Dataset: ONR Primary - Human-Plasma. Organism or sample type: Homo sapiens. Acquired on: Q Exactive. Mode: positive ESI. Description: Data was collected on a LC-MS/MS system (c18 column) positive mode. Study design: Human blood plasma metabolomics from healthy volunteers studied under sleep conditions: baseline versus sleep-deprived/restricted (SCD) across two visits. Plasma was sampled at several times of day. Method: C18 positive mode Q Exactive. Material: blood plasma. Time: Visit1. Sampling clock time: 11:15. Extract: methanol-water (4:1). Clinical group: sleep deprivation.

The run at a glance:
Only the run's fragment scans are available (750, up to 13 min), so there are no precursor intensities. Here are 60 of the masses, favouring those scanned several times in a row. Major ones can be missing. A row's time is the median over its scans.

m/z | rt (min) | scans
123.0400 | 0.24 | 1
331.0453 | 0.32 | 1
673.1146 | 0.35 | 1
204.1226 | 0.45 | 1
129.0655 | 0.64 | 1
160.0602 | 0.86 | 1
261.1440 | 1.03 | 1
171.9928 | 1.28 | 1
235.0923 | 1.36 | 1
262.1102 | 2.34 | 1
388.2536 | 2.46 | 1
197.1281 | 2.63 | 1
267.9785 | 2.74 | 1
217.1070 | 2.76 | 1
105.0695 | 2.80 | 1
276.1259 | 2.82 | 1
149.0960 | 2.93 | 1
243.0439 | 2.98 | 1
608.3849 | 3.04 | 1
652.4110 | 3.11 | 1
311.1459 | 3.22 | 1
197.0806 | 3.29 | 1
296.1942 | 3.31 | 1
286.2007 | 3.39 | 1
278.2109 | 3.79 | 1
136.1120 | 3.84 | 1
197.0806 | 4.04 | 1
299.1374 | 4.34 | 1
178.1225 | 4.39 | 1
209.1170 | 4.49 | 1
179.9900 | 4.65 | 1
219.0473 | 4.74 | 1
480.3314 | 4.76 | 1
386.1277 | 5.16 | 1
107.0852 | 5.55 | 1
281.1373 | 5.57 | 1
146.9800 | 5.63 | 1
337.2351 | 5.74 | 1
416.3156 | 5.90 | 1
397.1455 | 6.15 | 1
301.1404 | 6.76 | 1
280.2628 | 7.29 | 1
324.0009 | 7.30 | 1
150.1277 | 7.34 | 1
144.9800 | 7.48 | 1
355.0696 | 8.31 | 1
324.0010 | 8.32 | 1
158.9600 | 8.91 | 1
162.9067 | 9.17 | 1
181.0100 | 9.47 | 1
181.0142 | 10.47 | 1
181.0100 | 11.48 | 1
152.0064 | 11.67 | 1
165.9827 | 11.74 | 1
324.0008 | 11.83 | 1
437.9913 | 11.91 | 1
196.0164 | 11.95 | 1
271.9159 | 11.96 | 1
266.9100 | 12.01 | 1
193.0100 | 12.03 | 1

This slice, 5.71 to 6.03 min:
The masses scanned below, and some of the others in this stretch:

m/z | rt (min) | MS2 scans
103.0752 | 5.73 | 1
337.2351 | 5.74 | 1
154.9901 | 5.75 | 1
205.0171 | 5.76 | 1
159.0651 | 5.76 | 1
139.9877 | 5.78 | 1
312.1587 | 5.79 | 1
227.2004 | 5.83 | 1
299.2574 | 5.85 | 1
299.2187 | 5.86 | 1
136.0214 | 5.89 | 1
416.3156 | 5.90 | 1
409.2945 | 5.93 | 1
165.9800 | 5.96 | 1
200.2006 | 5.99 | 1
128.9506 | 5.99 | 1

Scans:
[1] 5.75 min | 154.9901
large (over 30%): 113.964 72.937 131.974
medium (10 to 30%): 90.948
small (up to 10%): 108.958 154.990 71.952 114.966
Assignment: Reads as inorganic or metal-containing ion. Confidence 0.80.

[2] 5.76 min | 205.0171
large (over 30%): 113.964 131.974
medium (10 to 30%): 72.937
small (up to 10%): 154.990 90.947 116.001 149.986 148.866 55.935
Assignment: Reads as inorganic or metal-containing ion. Confidence 0.80.

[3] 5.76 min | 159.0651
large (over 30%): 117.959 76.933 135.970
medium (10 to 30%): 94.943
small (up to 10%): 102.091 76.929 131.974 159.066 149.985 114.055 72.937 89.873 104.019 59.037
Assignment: Reads as inorganic or metal-containing ion. Confidence 0.80.

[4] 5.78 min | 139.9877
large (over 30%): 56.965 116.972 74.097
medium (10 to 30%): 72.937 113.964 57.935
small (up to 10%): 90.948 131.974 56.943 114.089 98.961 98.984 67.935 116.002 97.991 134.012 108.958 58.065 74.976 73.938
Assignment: Reads as inorganic or metal-containing ion. Confidence 0.80.

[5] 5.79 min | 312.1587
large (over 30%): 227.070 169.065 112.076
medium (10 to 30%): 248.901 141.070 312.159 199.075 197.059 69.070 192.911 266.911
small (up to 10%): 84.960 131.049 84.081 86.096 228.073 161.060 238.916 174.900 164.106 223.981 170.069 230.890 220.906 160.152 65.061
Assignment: Likely Piperettine, O=C(C=CC=CC=Cc1ccc2c(c1)OCO2)N1CCCCC1 (C19H21NO3, [M+H]+). Confidence 0.71. Class: Benzodioxoles.
Peaks: 312.159 C19H22NO3+ precursor; 227.070 C14H11O3+ loss of C5H11N; 199.075 C13H11O2+ loss of C6H11NO; 197.059 C13H9O2+ loss of C6H13NO; 169.065 C12H9O+ loss of C7H13NO2; 141.070 C11H9+ loss of C8H13NO3; 131.049 C9H7O+ loss of C10H15NO2; 112.076 C6H10NO+; 69.070 C5H9+
Chance of each structure for C19H21NO3 [M+H]+: Piperettine, O=C(C=CC=CC=Cc1ccc2c(c1)OCO2)N1CCCCC1, p=71%; something else, p=29%

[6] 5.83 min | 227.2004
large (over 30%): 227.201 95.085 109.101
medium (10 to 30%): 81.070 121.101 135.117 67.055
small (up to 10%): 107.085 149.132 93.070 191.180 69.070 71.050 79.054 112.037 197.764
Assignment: Likely formula C14H26O2 ([M+H]+, ion C14H27O2+). Confidence 0.89.
Peaks: 227.201 C14H27O2+ precursor; 191.180 C14H23+ loss of 2 H2O; 149.132 C11H17+; 121.101 C9H13+; 109.101 C8H13+ loss of C6H14O2; 107.085 C8H11+; 95.085 C7H11+ loss of C7H16O2; 93.070 C7H9+; 81.070 C6H9+ loss of C8H18O2; 79.054 C6H7+; 71.050 C4H7O+ loss of C10H20O; 69.070 C5H9+ loss of C9H18O2; 67.055 C5H7+ loss of C9H20O2
Chance of each structure for C14H26O2 [M+H]+: oxacyclopentadecan-8-one, O=C1CCCCCCCOCCCCCC1, p=6%; 14-hydroxytetradec-9-en-2-one, CC(=O)CCCCCCC=CCCCCO, p=5%; tetradeca-5,9-diene-1,14-diol, OCCCCC=CCCC=CCCCCO, p=4%; something else, p=85%

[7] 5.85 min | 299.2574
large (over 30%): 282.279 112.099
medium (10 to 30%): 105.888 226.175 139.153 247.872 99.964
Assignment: Ion formula probably C18H35O3+. This scan alone may not settle the call.

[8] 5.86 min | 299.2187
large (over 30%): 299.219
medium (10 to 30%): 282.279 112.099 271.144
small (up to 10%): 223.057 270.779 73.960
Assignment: Composition C15H32NaO4+; not identified further. Another ion of the same compound would help confirm this.

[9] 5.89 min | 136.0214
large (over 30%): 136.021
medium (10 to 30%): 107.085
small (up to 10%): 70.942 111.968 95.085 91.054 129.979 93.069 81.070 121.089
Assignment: Reads as inorganic or metal-containing ion. This scan alone may not settle the call. Confidence 0.78.

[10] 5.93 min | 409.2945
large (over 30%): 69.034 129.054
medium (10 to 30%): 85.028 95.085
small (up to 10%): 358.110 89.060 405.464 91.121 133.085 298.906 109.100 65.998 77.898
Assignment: Composition C24H41O5+; not identified further. This scan alone may not settle the call. Confidence 0.94.
Peaks: 129.054 C6H9O3+; 95.085 C7H11+; 85.028 C4H5O2+; 69.034 C4H5O+
Chance of each structure: CCCCCC=CCC=CCCCCCCCC(=O)OC1COC2C(O)COC12 as [M+H]+, p=34%; CCCCCCC(O)CC=CCCCCCCCC(=O)OC1COC2C(O)COC12 as [M+H-H2O]+, p=3%; CCCCCC=CCC=CCCCCCCCC(=O)OCC(O)C1OCC(O)C1O as [M+H-H2O]+, p=3%; something else, p=60%

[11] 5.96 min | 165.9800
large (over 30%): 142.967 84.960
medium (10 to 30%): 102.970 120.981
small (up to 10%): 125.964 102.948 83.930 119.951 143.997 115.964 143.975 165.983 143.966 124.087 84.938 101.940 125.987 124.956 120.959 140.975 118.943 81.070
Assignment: Reads as inorganic or metal-containing ion. Confidence 0.80.

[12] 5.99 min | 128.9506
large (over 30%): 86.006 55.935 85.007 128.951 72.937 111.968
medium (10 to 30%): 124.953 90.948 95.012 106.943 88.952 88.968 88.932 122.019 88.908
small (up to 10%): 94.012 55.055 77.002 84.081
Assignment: Reads as inorganic or metal-containing ion. Confidence 0.80.

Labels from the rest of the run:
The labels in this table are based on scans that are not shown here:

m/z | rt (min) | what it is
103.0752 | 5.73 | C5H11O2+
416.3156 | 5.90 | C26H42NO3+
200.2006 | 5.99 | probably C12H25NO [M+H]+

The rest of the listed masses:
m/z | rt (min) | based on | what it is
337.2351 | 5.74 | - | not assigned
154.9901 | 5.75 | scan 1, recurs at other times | probably an inorganic or metal-containing ion (perhaps background, or a peak's tail)
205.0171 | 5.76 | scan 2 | probably an inorganic or metal-containing ion
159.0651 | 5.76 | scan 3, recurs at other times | probably an inorganic or metal-containing ion (perhaps background, or a peak's tail)
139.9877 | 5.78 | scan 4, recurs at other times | probably an inorganic or metal-containing ion (perhaps background, or a peak's tail)
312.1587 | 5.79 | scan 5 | likely Piperettine, C19H21NO3 [M+H]+
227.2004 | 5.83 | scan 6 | probably C14H26O2 [M+H]+
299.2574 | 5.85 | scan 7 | tentatively C18H35O3+
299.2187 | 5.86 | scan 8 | probably C15H32NaO4+
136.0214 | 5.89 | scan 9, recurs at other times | probably an inorganic or metal-containing ion (perhaps background, or a peak's tail)
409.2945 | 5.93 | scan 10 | probably C24H41O5+
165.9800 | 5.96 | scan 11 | probably an inorganic or metal-containing ion
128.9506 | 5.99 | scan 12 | probably an inorganic or metal-containing ion